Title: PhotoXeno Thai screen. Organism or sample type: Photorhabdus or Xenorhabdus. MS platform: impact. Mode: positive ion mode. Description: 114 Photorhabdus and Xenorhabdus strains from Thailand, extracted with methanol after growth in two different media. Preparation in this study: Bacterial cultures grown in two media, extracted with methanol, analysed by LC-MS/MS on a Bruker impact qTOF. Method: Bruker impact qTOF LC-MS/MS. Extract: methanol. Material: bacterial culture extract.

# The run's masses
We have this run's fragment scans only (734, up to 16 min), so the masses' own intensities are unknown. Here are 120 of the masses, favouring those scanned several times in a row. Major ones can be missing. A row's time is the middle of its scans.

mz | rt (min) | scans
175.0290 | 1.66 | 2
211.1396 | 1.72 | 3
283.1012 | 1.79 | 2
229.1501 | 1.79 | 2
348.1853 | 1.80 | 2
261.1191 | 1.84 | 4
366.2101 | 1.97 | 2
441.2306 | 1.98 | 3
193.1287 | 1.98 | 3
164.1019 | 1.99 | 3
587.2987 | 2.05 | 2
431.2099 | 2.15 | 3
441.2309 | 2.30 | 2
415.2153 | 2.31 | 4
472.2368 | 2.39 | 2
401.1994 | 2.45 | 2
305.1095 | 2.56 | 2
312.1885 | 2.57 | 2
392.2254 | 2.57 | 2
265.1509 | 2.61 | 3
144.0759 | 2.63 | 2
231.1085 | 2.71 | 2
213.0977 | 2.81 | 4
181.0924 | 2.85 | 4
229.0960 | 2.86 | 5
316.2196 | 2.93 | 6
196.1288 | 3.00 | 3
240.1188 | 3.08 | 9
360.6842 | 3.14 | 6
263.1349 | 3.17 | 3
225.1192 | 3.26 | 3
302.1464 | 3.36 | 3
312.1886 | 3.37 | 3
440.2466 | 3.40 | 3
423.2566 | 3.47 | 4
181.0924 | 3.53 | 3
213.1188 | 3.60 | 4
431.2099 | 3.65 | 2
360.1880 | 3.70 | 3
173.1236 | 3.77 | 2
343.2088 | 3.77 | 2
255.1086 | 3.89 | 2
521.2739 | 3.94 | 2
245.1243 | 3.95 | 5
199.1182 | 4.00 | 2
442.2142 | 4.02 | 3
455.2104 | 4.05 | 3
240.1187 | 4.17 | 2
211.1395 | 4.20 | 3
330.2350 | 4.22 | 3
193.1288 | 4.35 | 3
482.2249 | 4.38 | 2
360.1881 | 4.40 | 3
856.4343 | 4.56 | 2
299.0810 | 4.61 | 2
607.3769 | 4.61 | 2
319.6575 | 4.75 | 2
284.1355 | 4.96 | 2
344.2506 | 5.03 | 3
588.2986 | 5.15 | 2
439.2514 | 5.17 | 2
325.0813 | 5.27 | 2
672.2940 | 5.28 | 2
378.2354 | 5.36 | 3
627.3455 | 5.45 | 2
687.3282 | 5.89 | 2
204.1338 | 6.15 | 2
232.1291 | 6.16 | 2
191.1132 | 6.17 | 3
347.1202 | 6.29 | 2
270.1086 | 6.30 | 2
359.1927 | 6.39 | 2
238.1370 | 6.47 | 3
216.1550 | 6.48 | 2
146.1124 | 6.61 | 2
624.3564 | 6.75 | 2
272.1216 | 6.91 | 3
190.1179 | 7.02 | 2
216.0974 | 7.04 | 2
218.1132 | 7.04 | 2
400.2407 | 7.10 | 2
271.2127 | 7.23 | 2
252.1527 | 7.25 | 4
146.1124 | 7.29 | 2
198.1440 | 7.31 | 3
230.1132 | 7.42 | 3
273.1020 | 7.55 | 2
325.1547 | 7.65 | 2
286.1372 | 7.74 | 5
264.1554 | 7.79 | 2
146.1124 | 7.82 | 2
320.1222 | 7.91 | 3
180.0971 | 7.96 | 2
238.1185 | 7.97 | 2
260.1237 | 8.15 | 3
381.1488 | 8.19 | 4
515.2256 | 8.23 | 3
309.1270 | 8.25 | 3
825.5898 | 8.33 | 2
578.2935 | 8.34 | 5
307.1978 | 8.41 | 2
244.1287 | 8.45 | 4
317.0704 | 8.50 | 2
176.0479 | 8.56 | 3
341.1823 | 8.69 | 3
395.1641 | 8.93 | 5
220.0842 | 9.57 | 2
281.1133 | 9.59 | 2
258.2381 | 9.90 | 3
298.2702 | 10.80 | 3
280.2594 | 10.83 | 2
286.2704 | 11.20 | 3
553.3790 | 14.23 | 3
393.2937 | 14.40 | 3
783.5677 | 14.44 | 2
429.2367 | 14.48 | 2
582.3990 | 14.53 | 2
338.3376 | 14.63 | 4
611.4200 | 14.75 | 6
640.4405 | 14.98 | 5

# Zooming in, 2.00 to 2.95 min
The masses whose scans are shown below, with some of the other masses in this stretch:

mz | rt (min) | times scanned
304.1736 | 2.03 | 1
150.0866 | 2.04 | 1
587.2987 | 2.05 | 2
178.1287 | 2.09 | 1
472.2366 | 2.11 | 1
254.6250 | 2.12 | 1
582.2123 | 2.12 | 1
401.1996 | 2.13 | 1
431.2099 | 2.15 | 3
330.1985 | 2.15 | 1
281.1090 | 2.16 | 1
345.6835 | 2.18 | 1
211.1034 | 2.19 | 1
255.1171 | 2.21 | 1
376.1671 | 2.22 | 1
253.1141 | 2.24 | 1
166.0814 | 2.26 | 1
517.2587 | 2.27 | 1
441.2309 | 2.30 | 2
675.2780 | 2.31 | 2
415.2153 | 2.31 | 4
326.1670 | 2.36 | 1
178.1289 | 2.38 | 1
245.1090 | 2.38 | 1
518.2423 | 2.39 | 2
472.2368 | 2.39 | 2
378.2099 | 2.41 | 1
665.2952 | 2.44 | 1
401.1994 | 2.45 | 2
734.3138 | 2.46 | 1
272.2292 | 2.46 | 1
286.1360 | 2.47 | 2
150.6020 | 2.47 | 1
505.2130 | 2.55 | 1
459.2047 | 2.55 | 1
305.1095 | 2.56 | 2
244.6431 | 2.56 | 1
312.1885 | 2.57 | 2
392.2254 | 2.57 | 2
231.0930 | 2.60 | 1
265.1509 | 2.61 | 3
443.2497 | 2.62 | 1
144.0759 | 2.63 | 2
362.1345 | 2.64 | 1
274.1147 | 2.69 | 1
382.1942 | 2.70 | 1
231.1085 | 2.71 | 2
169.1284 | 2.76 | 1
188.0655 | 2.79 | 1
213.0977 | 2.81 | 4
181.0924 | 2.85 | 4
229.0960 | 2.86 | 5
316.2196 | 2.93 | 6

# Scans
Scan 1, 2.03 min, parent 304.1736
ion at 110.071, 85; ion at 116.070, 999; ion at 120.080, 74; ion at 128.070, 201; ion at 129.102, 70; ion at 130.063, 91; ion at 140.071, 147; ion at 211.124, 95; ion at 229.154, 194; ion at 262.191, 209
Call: Tentatively N=C(N)NCCCC1NC(=O)C(Cc2ccccc2)NC1=O or a related isomer (C15H21N5O2, [M+H]+). This scan alone may not settle the call.
Annotated peaks:
  110.071 = C5H8N3+
  116.070 = C5H10NO2+
  128.070 = C6H10NO2+
  129.102 = C6H13N2O+
  130.063 = C9H8N+
  140.071 = C7H10NO2+
  211.124 = C14H15N2+ loss of CH7N3O2

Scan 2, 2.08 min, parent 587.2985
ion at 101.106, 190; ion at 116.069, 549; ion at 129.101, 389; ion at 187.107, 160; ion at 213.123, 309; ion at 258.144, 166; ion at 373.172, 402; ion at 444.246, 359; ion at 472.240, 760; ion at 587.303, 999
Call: Small ions: 116.069 C5H10NO2+, 101.106 C5H13N2+.

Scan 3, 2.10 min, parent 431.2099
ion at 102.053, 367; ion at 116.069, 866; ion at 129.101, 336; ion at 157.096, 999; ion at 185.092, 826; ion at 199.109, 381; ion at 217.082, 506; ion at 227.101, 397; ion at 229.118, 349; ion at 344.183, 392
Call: Ion C18H31N4O8+, likely [M+H]+ of C18H30N4O8; structure open. This scan alone may not settle the call.
Annotated peaks:
  116.069 = C5H10NO2+
  129.101 = C6H13N2O+
  157.096 = C7H13N2O2+
  185.092 = C8H13N2O3+
  217.082 = C8H13N2O5+
  227.101 = C10H15N2O4+
  229.118 = C10H17N2O4+

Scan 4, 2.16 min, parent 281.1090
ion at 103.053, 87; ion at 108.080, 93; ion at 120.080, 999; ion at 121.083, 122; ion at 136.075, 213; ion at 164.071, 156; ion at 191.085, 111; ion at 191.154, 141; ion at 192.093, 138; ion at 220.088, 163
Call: Tentative composition C13H17N2O5+. This scan alone may not settle the call.
Possible structures for C13H16N2O5 [M+H]+ (probability):
  beta-aspartyl-phenylalanine, NC(CC(=O)NC(Cc1ccccc1)C(=O)O)C(=O)O: 0.34
  Asp-Phe, NC(CC(=O)O)C(=O)NC(Cc1ccccc1)C(=O)O: 0.04
  something else: 0.62
Annotated peaks:
  103.053 = C8H7+
  108.080 = C7H10N+
  136.075 = C8H10NO+
  164.071 = C9H10NO2+

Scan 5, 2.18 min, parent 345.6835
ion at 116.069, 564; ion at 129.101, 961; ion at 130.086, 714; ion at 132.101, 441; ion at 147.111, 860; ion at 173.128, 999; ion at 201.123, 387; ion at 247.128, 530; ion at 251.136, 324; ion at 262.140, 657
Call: Small ions: 116.069 C5H10NO2+.

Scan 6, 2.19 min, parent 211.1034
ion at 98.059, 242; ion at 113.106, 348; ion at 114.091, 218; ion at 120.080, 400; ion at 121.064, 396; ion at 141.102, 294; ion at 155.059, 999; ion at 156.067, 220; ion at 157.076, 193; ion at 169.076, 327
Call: Small ions: 113.106 C6H13N2+.

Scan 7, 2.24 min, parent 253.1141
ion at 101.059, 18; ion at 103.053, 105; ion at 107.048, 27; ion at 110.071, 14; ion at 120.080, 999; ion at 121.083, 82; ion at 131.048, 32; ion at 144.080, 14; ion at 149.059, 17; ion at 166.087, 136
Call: Tentatively Ser-phe, NC(CO)C(=O)NC(Cc1ccccc1)C(=O)O or a related isomer (C12H16N2O4, [M+H]+).
Annotated peaks:
  103.053 = C8H7+
  166.087 = C9H12NO2+ loss of C3H5NO2

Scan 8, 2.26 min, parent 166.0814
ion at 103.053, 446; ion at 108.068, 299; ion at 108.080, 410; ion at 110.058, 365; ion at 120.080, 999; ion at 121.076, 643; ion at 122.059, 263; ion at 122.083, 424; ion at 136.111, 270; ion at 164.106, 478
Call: Unknown.

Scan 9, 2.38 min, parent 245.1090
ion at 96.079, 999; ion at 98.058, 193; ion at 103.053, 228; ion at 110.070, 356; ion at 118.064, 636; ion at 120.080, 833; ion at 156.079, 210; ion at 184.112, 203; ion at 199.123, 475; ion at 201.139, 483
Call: Ranked ion formulas (unconfirmed): C14H17N2S+ 0.75. If C14H17N2S+: assigned ions: 201.139 C13H17N2+, 199.123 C13H15N2+, 184.112 C13H14N+, 156.079 C11H10N+, 118.064 C8H8N+, 103.053 C8H7+, 96.079 C6H10N+.

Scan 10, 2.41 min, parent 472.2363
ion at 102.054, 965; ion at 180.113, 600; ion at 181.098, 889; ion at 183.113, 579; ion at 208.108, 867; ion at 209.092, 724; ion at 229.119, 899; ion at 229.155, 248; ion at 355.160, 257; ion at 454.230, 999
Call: Tentative composition C20H34N5O8+.
Possible structures for C20H33N5O8 [M+H]+ (probability):
  CC(C)C(NC(=O)C(CCC(=O)O)NC(=O)C1CCCN1C(=O)C(N)CCC(N)=O)C(=O)O (in silico): 0.13
  CC(C)C(NC(=O)C(CCC(=O)O)NC(=O)C(CCC(N)=O)NC(=O)C1CCCN1)C(=O)O (in silico): 0.03
  something else: 0.84
Annotated peaks:
  102.054 = C4H8NO2+
  180.113 = C9H14N3O+
  181.098 = C9H13N2O2+
  183.113 = C9H15N2O2+
  208.108 = C10H14N3O2+
  209.092 = C10H13N2O3+
  355.160 = C15H23N4O6+
  454.230 = C20H32N5O7+ loss of H2O

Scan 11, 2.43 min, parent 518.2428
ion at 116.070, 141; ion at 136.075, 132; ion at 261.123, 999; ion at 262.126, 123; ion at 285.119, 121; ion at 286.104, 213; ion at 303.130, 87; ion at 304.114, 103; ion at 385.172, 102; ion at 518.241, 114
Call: Small ions: 116.070 C5H10NO2+.

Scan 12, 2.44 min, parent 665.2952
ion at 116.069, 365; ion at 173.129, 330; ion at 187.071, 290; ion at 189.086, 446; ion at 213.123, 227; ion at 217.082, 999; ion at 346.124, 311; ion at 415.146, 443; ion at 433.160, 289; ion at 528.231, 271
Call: Small ions: 116.069 C5H10NO2+.

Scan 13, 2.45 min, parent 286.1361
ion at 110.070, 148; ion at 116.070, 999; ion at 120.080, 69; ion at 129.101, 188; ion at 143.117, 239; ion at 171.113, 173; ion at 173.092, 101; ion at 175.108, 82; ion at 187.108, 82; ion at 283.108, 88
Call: Tentative composition C15H21NNaO3+.
Annotated peaks:
  116.070 = C5H10NO2+
  173.092 = C10H14NaO+
  175.108 = C10H16NaO+
  187.108 = C11H16NaO+ loss of C4H5NO2

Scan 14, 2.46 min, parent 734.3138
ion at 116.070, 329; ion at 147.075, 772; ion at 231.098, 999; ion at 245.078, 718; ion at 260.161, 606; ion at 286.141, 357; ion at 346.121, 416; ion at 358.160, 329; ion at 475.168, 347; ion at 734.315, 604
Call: Small ions: 116.070 C5H10NO2+.

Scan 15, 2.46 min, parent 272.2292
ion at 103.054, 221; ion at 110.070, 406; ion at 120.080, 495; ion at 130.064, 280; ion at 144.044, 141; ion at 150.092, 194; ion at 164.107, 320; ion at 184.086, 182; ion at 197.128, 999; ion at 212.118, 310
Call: No annotation.

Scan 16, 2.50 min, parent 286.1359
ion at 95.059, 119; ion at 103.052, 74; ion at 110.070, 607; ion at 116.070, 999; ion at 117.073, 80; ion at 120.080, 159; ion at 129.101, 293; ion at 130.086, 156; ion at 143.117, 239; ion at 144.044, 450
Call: Small ions: 116.070 C5H10NO2+.

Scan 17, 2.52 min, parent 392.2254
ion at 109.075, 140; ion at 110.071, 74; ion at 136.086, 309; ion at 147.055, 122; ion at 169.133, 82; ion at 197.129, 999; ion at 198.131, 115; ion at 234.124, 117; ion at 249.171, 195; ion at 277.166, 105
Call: Not annotated.

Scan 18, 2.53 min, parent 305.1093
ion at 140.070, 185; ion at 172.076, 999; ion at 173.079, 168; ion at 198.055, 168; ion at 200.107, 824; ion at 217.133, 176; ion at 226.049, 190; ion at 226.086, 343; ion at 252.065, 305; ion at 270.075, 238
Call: Ranked ion formulas (unconfirmed): C15H17N2O5+ 0.11.

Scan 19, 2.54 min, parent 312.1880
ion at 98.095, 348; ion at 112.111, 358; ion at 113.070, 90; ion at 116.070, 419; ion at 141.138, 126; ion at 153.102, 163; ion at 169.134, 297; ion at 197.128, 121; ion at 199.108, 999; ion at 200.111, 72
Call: Small ions: 141.138 C8H17N2+, 116.070 C5H10NO2+, 112.111 C7H14N+, 98.095 C6H12N+.

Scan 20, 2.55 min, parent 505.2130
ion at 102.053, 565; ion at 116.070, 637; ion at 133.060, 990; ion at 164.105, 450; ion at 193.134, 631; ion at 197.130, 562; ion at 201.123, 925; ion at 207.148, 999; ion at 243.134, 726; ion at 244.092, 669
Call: Tentative composition C20H33N4O11+. This scan alone may not settle the call.
Annotated peaks:
  102.053 = C4H8NO2+
  116.070 = C5H10NO2+
  133.060 = C4H9N2O3+
  164.105 = C10H14NO+
  193.134 = C11H17N2O+
  197.130 = C15H17+
  201.123 = C9H17N2O3+
  207.148 = C12H19N2O+
  244.092 = C9H14N3O5+

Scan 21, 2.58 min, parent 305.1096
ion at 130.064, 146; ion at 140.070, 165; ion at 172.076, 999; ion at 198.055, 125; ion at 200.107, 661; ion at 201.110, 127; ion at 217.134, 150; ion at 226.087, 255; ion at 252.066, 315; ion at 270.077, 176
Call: Ranked ion formulas (unconfirmed): C15H17N2O5+ 0.11.

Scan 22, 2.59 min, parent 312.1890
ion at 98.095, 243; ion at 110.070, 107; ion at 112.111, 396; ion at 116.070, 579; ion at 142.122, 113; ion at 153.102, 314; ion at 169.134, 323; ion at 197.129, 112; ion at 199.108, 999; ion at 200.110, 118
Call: Small ions: 116.070 C5H10NO2+, 112.111 C7H14N+, 98.095 C6H12N+. Ranked ion formulas (unconfirmed): C15H26N3O4+ 0.30.

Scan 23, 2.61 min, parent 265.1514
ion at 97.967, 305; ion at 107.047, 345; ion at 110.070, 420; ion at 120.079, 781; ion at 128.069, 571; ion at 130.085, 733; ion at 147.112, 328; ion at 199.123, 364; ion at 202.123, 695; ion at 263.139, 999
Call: Ranked ion formulas (unconfirmed): C14H21N2O3+ 0.22.

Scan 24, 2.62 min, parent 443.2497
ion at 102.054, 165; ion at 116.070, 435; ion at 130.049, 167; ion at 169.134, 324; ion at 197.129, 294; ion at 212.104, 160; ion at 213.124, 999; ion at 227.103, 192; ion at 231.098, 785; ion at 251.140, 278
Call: Small ions: 116.070 C5H10NO2+, 102.054 C4H8NO2+. Ranked ion formulas (unconfirmed): C25H35N2O5+ 0.12.

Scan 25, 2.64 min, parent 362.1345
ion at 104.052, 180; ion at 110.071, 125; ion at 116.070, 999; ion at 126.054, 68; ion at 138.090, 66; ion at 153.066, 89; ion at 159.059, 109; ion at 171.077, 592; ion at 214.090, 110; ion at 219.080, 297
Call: Tentatively Asp-Met-Pro, CSCCC(NC(=O)C(N)CC(=O)O)C(=O)N1CCCC1C(=O)O or a related isomer (C14H23N3O6S, [M+H]+).
Possible structures for C14H23N3O6S [M+H]+ (probability):
  Asp-Met-Pro, CSCCC(NC(=O)C(N)CC(=O)O)C(=O)N1CCCC1C(=O)O: 0.41
  Met-Asp-Pro, CSCCC(N)C(=O)NC(CC(=O)O)C(=O)N1CCCC1C(=O)O: 0.04
  something else: 0.55
Annotated peaks:
  104.052 = C4H10NS+
  110.071 = C5H8N3+
  116.070 = C5H10NO2+
  126.054 = C6H8NO2+
  138.090 = C8H12NO+
  153.066 = C7H9N2O2+
  159.059 = C6H11N2OS+
  171.077 = C7H11N2O3+
  214.090 = C10H16NO2S+

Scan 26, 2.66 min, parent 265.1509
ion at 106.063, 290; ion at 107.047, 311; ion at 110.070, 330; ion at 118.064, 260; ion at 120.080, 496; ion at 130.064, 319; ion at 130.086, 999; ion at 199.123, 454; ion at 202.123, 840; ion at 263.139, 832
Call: Ranked ion formulas (unconfirmed): C14H21N2O3+ 0.14.

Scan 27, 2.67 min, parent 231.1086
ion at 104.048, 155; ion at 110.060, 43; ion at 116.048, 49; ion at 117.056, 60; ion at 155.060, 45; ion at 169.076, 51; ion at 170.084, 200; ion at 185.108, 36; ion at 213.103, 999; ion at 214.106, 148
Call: Ion C13H15N2O2+, likely [M+H]+ of C13H14N2O2; structure open.
Annotated peaks:
  104.048 = C7H6N+
  110.060 = C6H8NO+
  116.048 = C8H6N+
  155.060 = C10H7N2+ loss of C3H8O2
  169.076 = C11H9N2+ loss of C2H6O2
  213.103 = C13H13N2O+ loss of H2O

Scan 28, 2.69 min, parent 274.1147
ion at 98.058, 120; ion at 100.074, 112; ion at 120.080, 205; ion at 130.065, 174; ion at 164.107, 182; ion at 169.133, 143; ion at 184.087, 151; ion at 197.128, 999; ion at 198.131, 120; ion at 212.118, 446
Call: Unassigned.

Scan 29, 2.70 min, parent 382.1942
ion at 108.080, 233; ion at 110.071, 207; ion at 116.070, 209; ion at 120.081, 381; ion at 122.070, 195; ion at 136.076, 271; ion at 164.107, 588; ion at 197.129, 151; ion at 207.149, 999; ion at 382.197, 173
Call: Small ions: 116.070 C5H10NO2+. Ranked ion formulas (unconfirmed): C18H28N3O6+ 0.16.

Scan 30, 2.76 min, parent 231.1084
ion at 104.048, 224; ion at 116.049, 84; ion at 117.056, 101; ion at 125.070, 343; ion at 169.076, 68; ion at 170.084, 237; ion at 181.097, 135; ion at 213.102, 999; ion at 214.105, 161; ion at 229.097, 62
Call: Ion C13H15N2O2+, likely [M+H]+ of C13H14N2O2; structure open.
Annotated peaks:
  104.048 = C7H6N+
  116.049 = C8H6N+
  125.070 = C6H9N2O+
  169.076 = C11H9N2+ loss of C2H6O2
  181.097 = C9H13N2O2+ loss of C4H2
  213.102 = C13H13N2O+ loss of H2O

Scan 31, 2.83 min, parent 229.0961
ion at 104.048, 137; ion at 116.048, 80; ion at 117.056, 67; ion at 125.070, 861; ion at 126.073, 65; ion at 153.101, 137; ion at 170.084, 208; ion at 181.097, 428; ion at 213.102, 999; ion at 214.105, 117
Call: Ion C10H17N2O2S+, likely [M+H]+ of C10H16N2O2S; structure open. This scan alone may not settle the call.
Possible structures for C10H16N2O2S [M+H]+ (probability):
  cyclo(methionylpropyl), CSCCC1NC(=O)C2CCCN2C1=O: 0.43
  something else: 0.57
Annotated peaks:
  104.048 = C7H6N+
  116.048 = C8H6N+
  125.070 = C6H9N2O+
  153.101 = C8H13N2O+ loss of C2H4OS
  181.097 = C9H13N2O2+ loss of CH4S

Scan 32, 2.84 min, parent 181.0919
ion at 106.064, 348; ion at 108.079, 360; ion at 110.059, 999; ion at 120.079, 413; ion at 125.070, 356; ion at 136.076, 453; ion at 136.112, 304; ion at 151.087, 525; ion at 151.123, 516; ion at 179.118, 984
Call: Unassigned.

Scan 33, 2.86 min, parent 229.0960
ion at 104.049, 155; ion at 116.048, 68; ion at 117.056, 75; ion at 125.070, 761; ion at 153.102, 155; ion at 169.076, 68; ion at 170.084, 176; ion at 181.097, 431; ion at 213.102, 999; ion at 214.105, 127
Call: Ranked ion formulas (unconfirmed): C13H13N2O2+ 0.81. If C13H13N2O2+: peaks explained: 169.076 C11H9N2+, 125.070 C6H9N2O+, 116.048 C8H6N+, 104.049 C7H6N+.

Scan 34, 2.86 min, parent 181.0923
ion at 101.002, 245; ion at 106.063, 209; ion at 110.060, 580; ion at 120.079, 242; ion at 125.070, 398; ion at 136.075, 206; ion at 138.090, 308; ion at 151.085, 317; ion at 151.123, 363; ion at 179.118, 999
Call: Not annotated.

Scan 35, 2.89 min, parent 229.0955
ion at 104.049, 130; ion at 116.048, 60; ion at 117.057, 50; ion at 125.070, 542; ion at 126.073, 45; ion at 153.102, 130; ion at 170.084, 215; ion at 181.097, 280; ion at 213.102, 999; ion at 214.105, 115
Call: Ranked ion formulas (unconfirmed): C13H13N2O2+ 0.82. If C13H13N2O2+: assigned product ions: 125.070 C6H9N2O+, 116.048 C8H6N+, 104.049 C7H6N+.

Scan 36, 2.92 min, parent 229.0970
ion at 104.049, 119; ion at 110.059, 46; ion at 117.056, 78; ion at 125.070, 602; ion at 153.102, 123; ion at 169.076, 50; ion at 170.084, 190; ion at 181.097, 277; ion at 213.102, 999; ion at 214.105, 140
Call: Ion formula C10H17N2O2S+; adduct and structure open. This scan alone may not settle the call. Some main peaks are unassigned, so the spectrum may be mixed.

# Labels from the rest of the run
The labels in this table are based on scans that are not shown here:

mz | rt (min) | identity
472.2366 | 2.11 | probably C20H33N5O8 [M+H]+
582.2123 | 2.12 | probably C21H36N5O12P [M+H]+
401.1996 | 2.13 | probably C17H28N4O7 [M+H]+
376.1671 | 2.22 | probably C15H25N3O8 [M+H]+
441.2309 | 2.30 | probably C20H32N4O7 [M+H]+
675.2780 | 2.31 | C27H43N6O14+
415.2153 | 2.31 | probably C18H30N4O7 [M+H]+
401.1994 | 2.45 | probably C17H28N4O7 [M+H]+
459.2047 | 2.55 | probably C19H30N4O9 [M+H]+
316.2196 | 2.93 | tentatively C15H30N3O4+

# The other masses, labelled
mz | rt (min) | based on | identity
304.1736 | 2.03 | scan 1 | tentatively N=C(N)NCCCC1NC(=O)C(Cc2ccccc2)NC1=O or an isomer, C15H21N5O2 [M+H]+
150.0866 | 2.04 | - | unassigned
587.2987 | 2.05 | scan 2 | unassigned
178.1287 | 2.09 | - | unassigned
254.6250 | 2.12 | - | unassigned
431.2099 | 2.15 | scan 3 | probably C18H30N4O8 [M+H]+
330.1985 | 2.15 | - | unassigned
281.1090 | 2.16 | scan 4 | tentatively C13H17N2O5+
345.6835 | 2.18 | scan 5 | unassigned
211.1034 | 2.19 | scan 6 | unassigned
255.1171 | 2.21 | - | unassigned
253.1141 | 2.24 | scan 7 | tentatively Ser-phe or an isomer, C12H16N2O4 [M+H]+
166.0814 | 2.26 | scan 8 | unassigned
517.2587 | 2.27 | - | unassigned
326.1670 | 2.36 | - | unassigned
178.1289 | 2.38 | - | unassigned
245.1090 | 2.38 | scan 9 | unassigned
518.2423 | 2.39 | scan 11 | unassigned
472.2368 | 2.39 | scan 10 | tentatively C20H34N5O8+
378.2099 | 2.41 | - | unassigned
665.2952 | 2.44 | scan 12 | unassigned
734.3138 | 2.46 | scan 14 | unassigned
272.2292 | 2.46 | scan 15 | unassigned
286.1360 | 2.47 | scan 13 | tentatively C15H21NNaO3+
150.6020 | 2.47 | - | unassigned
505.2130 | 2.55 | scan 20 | tentatively C20H33N4O11+
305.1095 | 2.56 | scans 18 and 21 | unassigned
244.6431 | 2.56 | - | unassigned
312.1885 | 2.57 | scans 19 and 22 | unassigned
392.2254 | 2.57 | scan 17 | unassigned
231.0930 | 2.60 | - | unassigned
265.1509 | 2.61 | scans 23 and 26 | unassigned
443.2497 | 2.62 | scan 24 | unassigned
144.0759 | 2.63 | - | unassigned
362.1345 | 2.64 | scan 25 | tentatively Asp-Met-Pro or an isomer, C14H23N3O6S [M+H]+
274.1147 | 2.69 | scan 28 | unassigned
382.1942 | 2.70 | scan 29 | unassigned
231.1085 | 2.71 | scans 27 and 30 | probably C13H14N2O2 [M+H]+
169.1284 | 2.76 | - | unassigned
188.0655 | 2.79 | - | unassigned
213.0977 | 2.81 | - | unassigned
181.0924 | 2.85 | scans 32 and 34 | unassigned
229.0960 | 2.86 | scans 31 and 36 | probably C10H16N2O2S [M+H]+